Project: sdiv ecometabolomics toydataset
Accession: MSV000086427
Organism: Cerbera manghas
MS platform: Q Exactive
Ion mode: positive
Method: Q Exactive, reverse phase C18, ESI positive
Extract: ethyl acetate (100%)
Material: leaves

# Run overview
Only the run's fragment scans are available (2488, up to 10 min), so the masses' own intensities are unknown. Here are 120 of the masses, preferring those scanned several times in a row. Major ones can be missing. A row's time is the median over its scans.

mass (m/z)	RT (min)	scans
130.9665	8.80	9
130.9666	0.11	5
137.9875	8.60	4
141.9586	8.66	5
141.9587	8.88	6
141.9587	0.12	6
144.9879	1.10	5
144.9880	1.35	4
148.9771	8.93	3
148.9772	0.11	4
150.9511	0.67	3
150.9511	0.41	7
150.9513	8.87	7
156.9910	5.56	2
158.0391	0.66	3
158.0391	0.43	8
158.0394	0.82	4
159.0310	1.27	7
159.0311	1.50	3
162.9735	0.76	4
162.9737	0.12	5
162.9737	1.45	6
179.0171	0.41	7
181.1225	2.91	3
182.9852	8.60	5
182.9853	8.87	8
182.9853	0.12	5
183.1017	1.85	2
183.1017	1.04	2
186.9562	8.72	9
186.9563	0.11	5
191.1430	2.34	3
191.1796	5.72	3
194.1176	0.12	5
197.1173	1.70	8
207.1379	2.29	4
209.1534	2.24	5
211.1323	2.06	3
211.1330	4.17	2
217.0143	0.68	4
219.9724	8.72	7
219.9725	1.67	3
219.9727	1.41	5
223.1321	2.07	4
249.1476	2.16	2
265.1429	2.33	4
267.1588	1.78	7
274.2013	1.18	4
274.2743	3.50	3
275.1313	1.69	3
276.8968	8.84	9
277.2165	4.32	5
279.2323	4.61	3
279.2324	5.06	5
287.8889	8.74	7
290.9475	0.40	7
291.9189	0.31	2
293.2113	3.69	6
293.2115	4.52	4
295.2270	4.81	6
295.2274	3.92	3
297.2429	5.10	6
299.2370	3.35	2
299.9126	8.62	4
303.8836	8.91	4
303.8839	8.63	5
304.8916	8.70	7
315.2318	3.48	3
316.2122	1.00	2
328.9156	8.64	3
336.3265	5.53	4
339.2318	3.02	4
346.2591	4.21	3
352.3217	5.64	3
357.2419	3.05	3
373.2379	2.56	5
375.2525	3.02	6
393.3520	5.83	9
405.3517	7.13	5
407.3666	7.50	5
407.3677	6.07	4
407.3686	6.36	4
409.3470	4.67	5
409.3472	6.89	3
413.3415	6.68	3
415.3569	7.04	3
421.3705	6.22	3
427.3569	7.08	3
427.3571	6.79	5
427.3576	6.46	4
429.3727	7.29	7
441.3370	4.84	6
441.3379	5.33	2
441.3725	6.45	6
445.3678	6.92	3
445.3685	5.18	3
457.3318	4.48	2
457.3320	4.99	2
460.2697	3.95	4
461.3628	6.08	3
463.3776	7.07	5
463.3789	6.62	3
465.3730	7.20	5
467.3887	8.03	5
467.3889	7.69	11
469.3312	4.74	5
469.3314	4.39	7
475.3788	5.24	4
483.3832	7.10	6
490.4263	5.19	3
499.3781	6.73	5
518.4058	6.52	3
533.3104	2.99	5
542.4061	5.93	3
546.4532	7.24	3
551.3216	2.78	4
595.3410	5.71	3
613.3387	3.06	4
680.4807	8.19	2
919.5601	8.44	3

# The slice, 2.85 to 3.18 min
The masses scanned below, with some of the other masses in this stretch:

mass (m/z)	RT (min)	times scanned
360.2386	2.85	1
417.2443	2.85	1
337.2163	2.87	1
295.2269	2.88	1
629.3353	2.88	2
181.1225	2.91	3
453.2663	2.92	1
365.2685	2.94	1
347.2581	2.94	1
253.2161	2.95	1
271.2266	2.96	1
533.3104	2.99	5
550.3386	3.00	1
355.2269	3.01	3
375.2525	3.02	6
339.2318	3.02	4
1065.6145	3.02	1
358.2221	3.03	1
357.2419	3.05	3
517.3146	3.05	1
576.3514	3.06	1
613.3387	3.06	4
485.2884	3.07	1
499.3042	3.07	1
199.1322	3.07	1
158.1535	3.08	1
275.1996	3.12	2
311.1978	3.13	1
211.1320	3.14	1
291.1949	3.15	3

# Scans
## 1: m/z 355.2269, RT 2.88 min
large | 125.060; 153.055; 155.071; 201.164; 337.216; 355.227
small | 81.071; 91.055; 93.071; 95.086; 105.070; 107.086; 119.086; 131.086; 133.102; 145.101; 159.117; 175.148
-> Composition C23H31O3+; not identified further.
Assigned peaks:
  81.071 C6H9+
  91.055 C7H7+
  93.071 C7H9+
  95.086 C7H11+
  105.070 C8H9+
  107.086 C8H11+
  119.086 C9H11+
  125.060 C7H9O2+
  131.086 C10H11+
  153.055 C8H9O3+
  155.071 C8H11O3+
  159.117 C12H15+ (C11H16O3 lost)
  175.148 C13H19+ (C10H12O3 lost)
  201.164 C15H21+ (C8H10O3 lost)
  337.216 C23H29O2+ (H2O lost)
  355.227 precursor

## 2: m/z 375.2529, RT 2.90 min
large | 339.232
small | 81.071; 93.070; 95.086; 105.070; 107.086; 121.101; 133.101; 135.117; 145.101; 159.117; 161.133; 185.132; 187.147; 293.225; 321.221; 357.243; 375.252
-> Level 2: Digitoxigenin | C23H34O4 | [M+H]+ | CC12CCC(O)CC1CCC1C2CCC2(C)C(C3=CC(=O)OC3)CCC12O.
Assigned peaks:
  81.071 C6H9+
  93.070 C7H9+
  95.086 C7H11+
  105.070 C8H9+
  107.086 C8H11+
  159.117 C12H15+
  161.133 C12H17+
  185.132 C14H17+ (C9H18O4 lost)
  321.221 C23H29O+ (3 H2O lost)
  339.232 C23H31O2+ (2 H2O lost)
  357.243 C23H33O3+ (H2O lost)
  375.252 precursor

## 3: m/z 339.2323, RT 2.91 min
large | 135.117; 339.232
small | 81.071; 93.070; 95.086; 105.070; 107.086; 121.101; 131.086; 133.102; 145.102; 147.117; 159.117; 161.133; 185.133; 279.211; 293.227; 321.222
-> Elutes with scan 2, and the two masses fit one molecule, C23H34O4, as [M+H]+ there and [M+H-2H2O]+ here. So this ion is probably C23H31O2+.
Assigned peaks:
  81.071 C6H9+
  93.070 C7H9+
  95.086 C7H11+
  105.070 C8H9+
  107.086 C8H11+
  131.086 C10H11+
  159.117 C12H15+ (C11H16O2 lost)
  161.133 C12H17+ (C11H14O2 lost)
  185.133 C14H17+ (C9H14O2 lost)
  279.211 C21H27+ (C2H4O2 lost)
  293.227 C22H29+ (CH2O2 lost)
  321.222 C23H29O+ (H2O lost)
  339.232 precursor

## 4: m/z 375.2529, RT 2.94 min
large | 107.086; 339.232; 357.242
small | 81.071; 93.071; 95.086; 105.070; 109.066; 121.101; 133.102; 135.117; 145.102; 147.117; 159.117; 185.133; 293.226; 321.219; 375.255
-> C23H34O4, [M+H]+: Digitoxigenin or an isomer (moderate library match). CC12CCC(O)CC1CCC1C2CCC2(C)C(C3=CC(=O)OC3)CCC12O.
Assigned peaks:
  81.071 C6H9+
  93.071 C7H9+
  95.086 C7H11+
  105.070 C8H9+
  107.086 C8H11+
  159.117 C12H15+
  185.133 C14H17+ (C9H18O4 lost)
  293.226 C22H29+
  339.232 C23H31O2+ (2 H2O lost)
  357.242 C23H33O3+ (H2O lost)
  375.255 precursor

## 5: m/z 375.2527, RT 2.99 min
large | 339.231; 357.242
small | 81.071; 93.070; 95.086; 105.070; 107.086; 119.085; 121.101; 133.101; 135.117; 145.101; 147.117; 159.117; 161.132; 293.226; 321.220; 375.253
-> [M+H]+ of Digitoxigenin (C23H34O4); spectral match. C1CC(C2=CC(=O)OC2)C2(C)CCC3C(CCC4CC(O)CCC43C)C12O.
Assigned peaks:
  81.071 C6H9+
  93.070 C7H9+
  95.086 C7H11+
  105.070 C8H9+
  107.086 C8H11+
  119.085 C9H11+
  159.117 C12H15+
  161.132 C12H17+
  293.226 C22H29+
  321.220 C23H29O+ (3 H2O lost)
  339.231 C23H31O2+ (2 H2O lost)
  357.242 C23H33O3+ (H2O lost)
  375.253 precursor

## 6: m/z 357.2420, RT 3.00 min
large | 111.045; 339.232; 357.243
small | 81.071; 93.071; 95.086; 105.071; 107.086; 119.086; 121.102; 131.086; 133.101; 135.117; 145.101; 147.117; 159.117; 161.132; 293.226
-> Comes out with scan 2, and together they fit one molecule, C23H34O4, as [M+H]+ there and [M+H-H2O]+ here. So this ion is probably C23H33O3+.
Assigned peaks:
  81.071 C6H9+
  93.071 C7H9+
  95.086 C7H11+
  105.071 C8H9+
  107.086 C8H11+
  119.086 C9H11+
  131.086 C10H11+
  159.117 C12H15+ (C11H18O3 lost)
  161.132 C12H17+ (C11H16O3 lost)
  339.232 C23H31O2+ (H2O lost)
  357.243 precursor

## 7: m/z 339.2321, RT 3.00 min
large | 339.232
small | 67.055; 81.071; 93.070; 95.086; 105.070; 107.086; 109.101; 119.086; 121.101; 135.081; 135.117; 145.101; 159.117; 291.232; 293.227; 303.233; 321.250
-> Comes out with scan 2, and together they fit one molecule, C23H34O4, as [M+H]+ there and [M+H-2H2O]+ here. The ion is then C23H31O2+.
Assigned peaks:
  67.055 C5H7+
  81.071 C6H9+
  93.070 C7H9+
  95.086 C7H11+
  105.070 C8H9+
  107.086 C8H11+
  109.101 C8H13+
  119.086 C9H11+
  135.081 C9H11O+
  159.117 C12H15+ (C11H16O2 lost)
  293.227 C22H29+ (CH2O2 lost)
  339.232 precursor

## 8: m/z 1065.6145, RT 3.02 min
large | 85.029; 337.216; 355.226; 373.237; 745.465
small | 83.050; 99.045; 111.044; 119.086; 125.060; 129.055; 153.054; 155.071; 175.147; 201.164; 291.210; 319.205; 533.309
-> Ion C60H89O16+, likely [2M+H]+ of C30H44O8; structure open. Another ion of the same compound would help confirm this.
Assigned peaks:
  83.050 C5H7O+
  85.029 C4H5O2+
  99.045 C5H7O2+
  111.044 C6H7O2+
  119.086 C9H11+
  125.060 C7H9O2+
  129.055 C6H9O3+
  153.054 C8H9O3+
  155.071 C8H11O3+
  201.164 C15H21+
  319.205 C23H27O+
  337.216 C23H29O2+
  355.226 C23H31O3+
  373.237 C23H33O4+
  745.465 C35H69O16+

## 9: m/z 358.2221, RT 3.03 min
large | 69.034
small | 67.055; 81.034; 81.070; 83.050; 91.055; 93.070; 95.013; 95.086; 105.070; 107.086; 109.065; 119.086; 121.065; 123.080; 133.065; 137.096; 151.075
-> Ion C18H32NO6+, likely [M+NH4]+ of C18H28O6; structure open.
Assigned peaks:
  69.034 C4H5O+
  81.034 C5H5O+
  81.070 C6H9+
  83.050 C5H7O+
  91.055 C7H7+
  93.070 C7H9+
  95.013 C5H3O2+
  95.086 C7H11+
  105.070 C8H9+
  109.065 C7H9O+
  119.086 C9H11+
  121.065 C8H9O+
  123.080 C8H11O+
  133.065 C9H9O+
  137.096 C9H13O+
  151.075 C9H11O2+

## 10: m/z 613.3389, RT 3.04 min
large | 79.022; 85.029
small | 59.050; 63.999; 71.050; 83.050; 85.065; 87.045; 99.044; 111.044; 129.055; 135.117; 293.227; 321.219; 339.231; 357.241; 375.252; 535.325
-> Small ions: 85.029 C4H5O2+. Tentative formulas, best first: C32H53O9S+ 0.16.

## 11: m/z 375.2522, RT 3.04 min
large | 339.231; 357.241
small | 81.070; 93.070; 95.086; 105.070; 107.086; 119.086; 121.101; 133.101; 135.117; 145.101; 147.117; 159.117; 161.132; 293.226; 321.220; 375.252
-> [M+H]+, C23H34O4, CC12CCC(O)CC1CCC1C2CCC2(C)C(C3=CC(=O)OC3)CCC12O, Digitoxigenin [level 2].
Assigned peaks:
  81.070 C6H9+
  93.070 C7H9+
  95.086 C7H11+
  105.070 C8H9+
  107.086 C8H11+
  119.086 C9H11+
  159.117 C12H15+
  161.132 C12H17+
  293.226 C22H29+
  339.231 C23H31O2+ (2 H2O lost)
  357.241 C23H33O3+ (H2O lost)
  375.252 precursor

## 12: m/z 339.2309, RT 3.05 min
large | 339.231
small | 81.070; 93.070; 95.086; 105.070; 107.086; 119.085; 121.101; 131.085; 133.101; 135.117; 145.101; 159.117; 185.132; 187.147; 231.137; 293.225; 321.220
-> Elutes with scan 2, and the two masses fit one molecule, C23H34O4, as [M+H]+ there and [M+H-2H2O]+ here. The ion is then C23H31O2+.
Assigned peaks:
  81.070 C6H9+
  93.070 C7H9+
  95.086 C7H11+
  105.070 C8H9+
  107.086 C8H11+
  119.085 C9H11+
  131.085 C10H11+
  159.117 C12H15+ (C11H16O2 lost)
  185.132 C14H17+ (C9H14O2 lost)
  231.137 C15H19O2+ (C8H12 lost)
  293.225 C22H29+ (CH2O2 lost)
  321.220 C23H29O+ (H2O lost)
  339.231 precursor

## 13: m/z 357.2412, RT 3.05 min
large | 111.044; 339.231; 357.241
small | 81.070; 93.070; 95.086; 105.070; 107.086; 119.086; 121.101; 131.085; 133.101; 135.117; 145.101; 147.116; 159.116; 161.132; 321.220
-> Comes out with scan 2, and together they fit one molecule, C23H34O4, as [M+H]+ there and [M+H-H2O]+ here. So this ion is probably C23H33O3+.
Assigned peaks:
  81.070 C6H9+
  93.070 C7H9+
  95.086 C7H11+
  105.070 C8H9+
  107.086 C8H11+
  119.086 C9H11+
  131.085 C10H11+
  159.116 C12H15+ (C11H18O3 lost)
  161.132 C12H17+ (C11H16O3 lost)
  339.231 C23H31O2+ (H2O lost)
  357.241 precursor

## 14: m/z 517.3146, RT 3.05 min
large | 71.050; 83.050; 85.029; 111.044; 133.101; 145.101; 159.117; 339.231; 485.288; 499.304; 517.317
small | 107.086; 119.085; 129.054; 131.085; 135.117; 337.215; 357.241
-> Composition C30H45O7+; not identified further.
Assigned peaks:
  71.050 C4H7O+
  83.050 C5H7O+
  85.029 C4H5O2+
  107.086 C8H11+
  111.044 C6H7O2+
  119.085 C9H11+
  129.054 C6H9O3+
  131.085 C10H11+
  159.117 C12H15+
  339.231 C23H31O2+ (C7H14O5 lost)
  357.241 C23H33O3+ (C7H12O4 lost)
  485.288 C29H41O6+ (CH4O lost)
  499.304 C30H43O6+ (H2O lost)
  517.317 precursor

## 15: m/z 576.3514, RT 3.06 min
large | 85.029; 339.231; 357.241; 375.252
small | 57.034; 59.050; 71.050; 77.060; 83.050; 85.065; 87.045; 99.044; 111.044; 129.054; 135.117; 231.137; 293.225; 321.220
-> Ion formula probably C32H50NO8+.
Assigned peaks:
  57.034 C3H5O+
  59.050 C3H7O+
  71.050 C4H7O+
  77.060 C3H9O2+
  83.050 C5H7O+
  85.029 C4H5O2+
  85.065 C5H9O+
  87.045 C4H7O2+
  99.044 C5H7O2+
  111.044 C6H7O2+
  129.054 C6H9O3+
  231.137 C15H19O2+
  321.220 C23H29O+
  339.231 C23H31O2+
  357.241 C23H33O3+
  375.252 C23H35O4+

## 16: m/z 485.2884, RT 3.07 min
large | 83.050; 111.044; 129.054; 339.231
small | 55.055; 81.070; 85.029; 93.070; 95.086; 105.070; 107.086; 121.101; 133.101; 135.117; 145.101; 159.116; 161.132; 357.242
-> Ion C29H41O6+, likely [M+H]+ of C29H40O6; structure open. Class: Steroids and steroid derivatives.
Structure candidates, most likely first:
  CC1OC(OC2CCC3(C)C(CCC4C3CCC3(C)C(C5=CC(=O)OC5)CCC43O)C2)C(O)C(O)C1O as [M+H-2H2O]+: 0.15
  CC1OC(OC2CCC3(C)C(CCC4C3CCC3(C)C(C5=CC(=O)OC5)CCC43O)C2)C=CC1=O as [M+H]+: 0.04
  other: 0.81
Assigned peaks:
  55.055 C4H7+
  81.070 C6H9+
  83.050 C5H7O+
  85.029 C4H5O2+
  93.070 C7H9+
  95.086 C7H11+
  105.070 C8H9+
  107.086 C8H11+
  111.044 C6H7O2+
  129.054 C6H9O3+
  159.116 C12H15+
  161.132 C12H17+
  339.231 C23H31O2+ (C6H10O4 lost)
  357.242 C23H33O3+ (C6H8O3 lost)

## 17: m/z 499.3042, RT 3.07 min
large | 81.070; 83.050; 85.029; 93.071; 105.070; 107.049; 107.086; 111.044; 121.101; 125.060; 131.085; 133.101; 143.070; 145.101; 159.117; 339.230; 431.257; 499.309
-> Composition C30H43O6+; not identified further. A better scan would help confirm this.
Assigned peaks:
  81.070 C6H9+
  83.050 C5H7O+
  85.029 C4H5O2+
  93.071 C7H9+
  105.070 C8H9+
  107.049 C7H7O+
  107.086 C8H11+
  111.044 C6H7O2+
  125.060 C7H9O2+
  131.085 C10H11+
  143.070 C7H11O3+
  159.117 C12H15+
  431.257 C29H35O3+
  499.309 precursor

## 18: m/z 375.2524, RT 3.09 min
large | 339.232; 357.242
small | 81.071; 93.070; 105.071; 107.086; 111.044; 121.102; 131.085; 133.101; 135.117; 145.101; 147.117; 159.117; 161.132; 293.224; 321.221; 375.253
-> Putatively Digitoxigenin (C23H34O4, [M+H]+): CC12CCC(O)CC1CCC1C2CCC2(C)C(C3=CC(=O)OC3)CCC12O.
Assigned peaks:
  81.071 C6H9+
  93.070 C7H9+
  105.071 C8H9+
  107.086 C8H11+
  131.085 C10H11+
  159.117 C12H15+
  161.132 C12H17+
  321.221 C23H29O+ (3 H2O lost)
  339.232 C23H31O2+ (2 H2O lost)
  357.242 C23H33O3+ (H2O lost)
  375.253 precursor

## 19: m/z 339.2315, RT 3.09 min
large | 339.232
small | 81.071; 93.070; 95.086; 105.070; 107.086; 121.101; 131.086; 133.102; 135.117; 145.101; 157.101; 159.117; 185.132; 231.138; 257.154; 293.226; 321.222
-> Appears at about the same time as scan 2, and together they fit one molecule, C23H34O4, as [M+H]+ there and [M+H-2H2O]+ here. So this ion is probably C23H31O2+.
Assigned peaks:
  81.071 C6H9+
  93.070 C7H9+
  95.086 C7H11+
  105.070 C8H9+
  107.086 C8H11+
  131.086 C10H11+
  157.101 C12H13+ (C11H18O2 lost)
  159.117 C12H15+ (C11H16O2 lost)
  185.132 C14H17+ (C9H14O2 lost)
  231.138 C15H19O2+ (C8H12 lost)
  257.154 C17H21O2+ (C6H10 lost)
  293.226 C22H29+ (CH2O2 lost)
  321.222 C23H29O+ (H2O lost)
  339.232 precursor

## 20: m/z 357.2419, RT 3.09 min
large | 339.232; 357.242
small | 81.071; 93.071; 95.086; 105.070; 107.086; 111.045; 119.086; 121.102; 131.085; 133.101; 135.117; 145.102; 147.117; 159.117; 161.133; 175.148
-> Elutes with scan 2, and the two masses fit one molecule, C23H34O4, as [M+H]+ there and [M+H-H2O]+ here. The ion is then C23H33O3+.
Assigned peaks:
  81.071 C6H9+
  93.071 C7H9+
  95.086 C7H11+
  105.070 C8H9+
  107.086 C8H11+
  119.086 C9H11+
  131.085 C10H11+
  159.117 C12H15+ (C11H18O3 lost)
  161.133 C12H17+ (C11H16O3 lost)
  175.148 C13H19+ (C10H14O3 lost)
  339.232 C23H31O2+ (H2O lost)
  357.242 precursor

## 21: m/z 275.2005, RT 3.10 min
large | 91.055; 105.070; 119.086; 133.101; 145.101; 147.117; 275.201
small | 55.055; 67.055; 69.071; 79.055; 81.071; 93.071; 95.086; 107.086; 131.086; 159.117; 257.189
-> Composition C18H27O2+; not identified further.
Assigned peaks:
  55.055 C4H7+
  67.055 C5H7+
  69.071 C5H9+
  79.055 C6H7+ (C12H20O2 lost)
  81.071 C6H9+ (C12H18O2 lost)
  91.055 C7H7+ (C11H20O2 lost)
  93.071 C7H9+ (C11H18O2 lost)
  95.086 C7H11+ (C11H16O2 lost)
  105.070 C8H9+ (C10H18O2 lost)
  107.086 C8H11+ (C10H16O2 lost)
  119.086 C9H11+ (C9H16O2 lost)
  131.086 C10H11+ (C8H16O2 lost)
  159.117 C12H15+ (C6H12O2 lost)
  257.189 C18H25O+ (H2O lost)
  275.201 precursor

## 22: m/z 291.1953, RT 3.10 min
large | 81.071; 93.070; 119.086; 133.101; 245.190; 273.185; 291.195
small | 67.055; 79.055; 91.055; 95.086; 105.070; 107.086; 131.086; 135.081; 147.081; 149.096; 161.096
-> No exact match. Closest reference: Prostaglandin A1, CCCCCC(O)C=CC1C=CC(=O)C1CCCCCCC(=O)O ([M+H-H2O]+ 319.2268), shifted by -28.0313 (-C2H4). Ion formula C18H27O3+. The scaffold is a hypothesis.
Assigned peaks:
  67.055 C5H7+
  79.055 C6H7+
  81.071 C6H9+
  91.055 C7H7+
  93.070 C7H9+ (C11H18O3 lost)
  95.086 C7H11+ (C11H16O3 lost)
  105.070 C8H9+ (C10H18O3 lost)
  107.086 C8H11+ (C10H16O3 lost)
  119.086 C9H11+ (C9H16O3 lost)
  131.086 C10H11+ (C8H16O3 lost)
  135.081 C9H11O+ (C9H16O2 lost)
  147.081 C10H11O+ (C8H16O2 lost)
  161.096 C11H13O+ (C7H14O2 lost)
  245.190 C17H25O+ (CH2O2 lost)
  273.185 C18H25O2+ (H2O lost)
  291.195 precursor

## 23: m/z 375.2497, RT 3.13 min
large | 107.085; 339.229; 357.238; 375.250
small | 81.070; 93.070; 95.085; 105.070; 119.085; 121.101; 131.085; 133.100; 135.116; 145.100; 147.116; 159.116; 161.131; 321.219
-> Neutral losses: 2 H2O to 339.229, 3 H2O to 321.219. Small ions: 107.085 C8H11+, 105.070 C8H9+, 95.085 C7H11+, 93.070 C7H9+, 81.070 C6H9+.

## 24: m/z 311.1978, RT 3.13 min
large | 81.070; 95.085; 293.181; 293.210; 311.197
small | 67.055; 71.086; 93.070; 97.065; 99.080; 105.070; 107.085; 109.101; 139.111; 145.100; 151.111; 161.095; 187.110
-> Small ions: 107.085 C8H11+, 105.070 C8H9+, 95.085 C7H11+, 93.070 C7H9+, 81.070 C6H9+, 71.086 C5H11+, 67.055 C5H7+.

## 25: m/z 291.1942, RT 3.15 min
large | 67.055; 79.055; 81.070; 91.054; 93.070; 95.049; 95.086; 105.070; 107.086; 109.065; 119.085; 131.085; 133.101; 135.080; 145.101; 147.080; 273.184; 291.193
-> Neutral losses: H2O to 273.184. Small ions: 119.085 C9H11+, 107.086 C8H11+, 105.070 C8H9+, 95.086 C7H11+, 93.070 C7H9+, 91.054 C7H7+, 81.070 C6H9+, 79.055 C6H7+, 67.055 C5H7+. Possible markers: 91.054 (benzyl or tropylium).

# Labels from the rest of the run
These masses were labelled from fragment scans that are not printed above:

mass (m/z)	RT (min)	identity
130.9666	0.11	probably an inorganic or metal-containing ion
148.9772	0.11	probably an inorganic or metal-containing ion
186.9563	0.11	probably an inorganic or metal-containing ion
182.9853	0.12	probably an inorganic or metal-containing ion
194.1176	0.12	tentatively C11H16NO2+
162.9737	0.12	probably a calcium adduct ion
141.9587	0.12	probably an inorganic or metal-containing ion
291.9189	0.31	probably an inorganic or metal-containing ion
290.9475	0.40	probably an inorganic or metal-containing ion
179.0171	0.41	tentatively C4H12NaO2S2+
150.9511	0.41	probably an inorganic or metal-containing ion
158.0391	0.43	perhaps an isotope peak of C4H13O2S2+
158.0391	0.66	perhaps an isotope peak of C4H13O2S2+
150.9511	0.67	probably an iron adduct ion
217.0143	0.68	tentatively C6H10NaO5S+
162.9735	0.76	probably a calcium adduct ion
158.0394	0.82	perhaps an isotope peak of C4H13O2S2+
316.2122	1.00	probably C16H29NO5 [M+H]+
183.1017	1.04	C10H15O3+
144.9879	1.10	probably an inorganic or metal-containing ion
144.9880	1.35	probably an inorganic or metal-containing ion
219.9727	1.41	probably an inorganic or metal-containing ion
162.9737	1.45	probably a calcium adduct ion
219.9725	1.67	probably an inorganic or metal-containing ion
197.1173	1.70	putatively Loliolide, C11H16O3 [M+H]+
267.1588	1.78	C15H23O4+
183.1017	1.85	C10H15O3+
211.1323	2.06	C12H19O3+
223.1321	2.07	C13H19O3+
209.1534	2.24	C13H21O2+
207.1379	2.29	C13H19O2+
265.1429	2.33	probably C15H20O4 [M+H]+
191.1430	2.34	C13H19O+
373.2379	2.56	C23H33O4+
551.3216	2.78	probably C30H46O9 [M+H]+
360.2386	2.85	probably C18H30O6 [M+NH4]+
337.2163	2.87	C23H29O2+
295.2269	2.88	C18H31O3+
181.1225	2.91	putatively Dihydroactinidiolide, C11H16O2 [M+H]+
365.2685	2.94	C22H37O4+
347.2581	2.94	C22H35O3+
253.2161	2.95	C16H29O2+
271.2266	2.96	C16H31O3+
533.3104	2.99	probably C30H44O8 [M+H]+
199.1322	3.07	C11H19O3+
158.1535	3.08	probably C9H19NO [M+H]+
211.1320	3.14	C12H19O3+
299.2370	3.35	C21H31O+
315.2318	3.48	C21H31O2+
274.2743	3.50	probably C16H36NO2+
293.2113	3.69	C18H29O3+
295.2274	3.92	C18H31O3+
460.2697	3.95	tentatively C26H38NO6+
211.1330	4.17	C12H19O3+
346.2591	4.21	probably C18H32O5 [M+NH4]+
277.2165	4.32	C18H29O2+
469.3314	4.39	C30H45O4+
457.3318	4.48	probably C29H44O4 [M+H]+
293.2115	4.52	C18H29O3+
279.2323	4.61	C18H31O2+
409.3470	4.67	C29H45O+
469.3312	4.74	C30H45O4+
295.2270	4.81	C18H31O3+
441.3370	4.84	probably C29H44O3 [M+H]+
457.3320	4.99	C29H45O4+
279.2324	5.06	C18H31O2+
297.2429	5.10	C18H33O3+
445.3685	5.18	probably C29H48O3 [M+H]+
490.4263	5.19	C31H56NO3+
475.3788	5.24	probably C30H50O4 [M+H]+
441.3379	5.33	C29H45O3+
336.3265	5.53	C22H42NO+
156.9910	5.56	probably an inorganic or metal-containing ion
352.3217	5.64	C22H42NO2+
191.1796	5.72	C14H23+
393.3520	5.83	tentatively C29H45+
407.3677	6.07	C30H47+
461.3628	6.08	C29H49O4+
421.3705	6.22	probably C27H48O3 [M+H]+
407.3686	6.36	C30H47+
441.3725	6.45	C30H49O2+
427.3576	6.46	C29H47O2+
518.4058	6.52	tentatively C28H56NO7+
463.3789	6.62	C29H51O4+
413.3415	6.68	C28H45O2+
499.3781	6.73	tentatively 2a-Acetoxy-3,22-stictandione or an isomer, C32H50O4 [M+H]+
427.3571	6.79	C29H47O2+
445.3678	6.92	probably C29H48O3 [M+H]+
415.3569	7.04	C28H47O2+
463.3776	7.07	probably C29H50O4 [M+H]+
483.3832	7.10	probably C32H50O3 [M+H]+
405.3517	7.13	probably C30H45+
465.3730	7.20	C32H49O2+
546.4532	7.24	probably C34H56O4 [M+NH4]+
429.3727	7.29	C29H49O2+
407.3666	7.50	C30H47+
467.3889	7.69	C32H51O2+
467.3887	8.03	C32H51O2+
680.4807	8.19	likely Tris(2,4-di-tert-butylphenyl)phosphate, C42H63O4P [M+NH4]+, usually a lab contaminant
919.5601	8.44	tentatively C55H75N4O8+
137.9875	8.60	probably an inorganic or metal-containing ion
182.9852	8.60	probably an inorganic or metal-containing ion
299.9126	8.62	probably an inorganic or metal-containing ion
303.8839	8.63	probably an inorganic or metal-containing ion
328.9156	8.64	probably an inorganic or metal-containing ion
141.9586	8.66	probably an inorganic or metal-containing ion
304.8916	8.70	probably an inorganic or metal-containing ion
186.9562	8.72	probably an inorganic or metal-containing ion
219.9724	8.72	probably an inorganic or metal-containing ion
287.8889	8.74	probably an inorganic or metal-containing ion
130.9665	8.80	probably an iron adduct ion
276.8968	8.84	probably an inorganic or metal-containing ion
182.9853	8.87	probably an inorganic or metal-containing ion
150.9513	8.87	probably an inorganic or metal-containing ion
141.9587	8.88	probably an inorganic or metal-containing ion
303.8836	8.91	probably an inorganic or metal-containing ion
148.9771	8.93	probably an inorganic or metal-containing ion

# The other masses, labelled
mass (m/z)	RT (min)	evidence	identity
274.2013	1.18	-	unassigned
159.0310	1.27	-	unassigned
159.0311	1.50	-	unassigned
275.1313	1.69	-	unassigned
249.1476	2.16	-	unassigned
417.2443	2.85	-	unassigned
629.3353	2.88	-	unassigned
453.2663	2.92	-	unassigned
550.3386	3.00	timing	probably [M+NH4]+ of the molecule that gives 533.3104 (C30H44O8)
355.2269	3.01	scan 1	C23H31O3+
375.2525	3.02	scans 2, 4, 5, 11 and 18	putatively Digitoxigenin, C23H34O4 [M+H]+
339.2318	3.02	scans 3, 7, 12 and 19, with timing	probably [M+H-2H2O]+ of the molecule that gives 375.2525 (putatively Digitoxigenin)
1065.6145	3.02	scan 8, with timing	probably [2M+H]+ of the molecule that gives 533.3104 (C30H44O8)
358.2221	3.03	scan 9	probably C18H28O6 [M+NH4]+
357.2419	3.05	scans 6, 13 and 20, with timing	probably [M+H-H2O]+ of the molecule that gives 375.2525 (putatively Digitoxigenin)
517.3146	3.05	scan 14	C30H45O7+
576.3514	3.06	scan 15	tentatively C32H50NO8+
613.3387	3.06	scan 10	unassigned
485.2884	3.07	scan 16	probably C29H40O6 [M+H]+
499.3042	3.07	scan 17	probably C30H43O6+
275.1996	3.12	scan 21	C18H27O2+
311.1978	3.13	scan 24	unassigned
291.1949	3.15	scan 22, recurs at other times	C18H27O3+ (perhaps background, or a peak's tail)
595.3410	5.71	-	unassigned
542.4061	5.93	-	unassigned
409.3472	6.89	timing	probably [M+H-2H2O]+ of the molecule that gives 445.3678 (C29H48O3)
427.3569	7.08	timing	probably [M+H-2H2O]+ of the molecule that gives 463.3776 (C29H50O4)

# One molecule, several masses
- At 2.99 min, 3 masses probably come from one molecule, C30H44O8: 533.3104 [M+H]+, 550.3386 [M+NH4]+ and 1065.6145 [2M+H]+.
- At 3.02 min, 3 masses probably come from one molecule, putatively Digitoxigenin (C23H34O4): 375.2525 [M+H]+, 357.2419 [M+H-H2O]+ and 339.2318 [M+H-2H2O]+.
- At 6.92 min, 2 masses probably come from one molecule, C29H48O3: 445.3678 [M+H]+ and 409.3472 [M+H-2H2O]+.
- At 7.07 min, 2 masses probably come from one molecule, C29H50O4: 463.3776 [M+H]+ and 427.3569 [M+H-2H2O]+.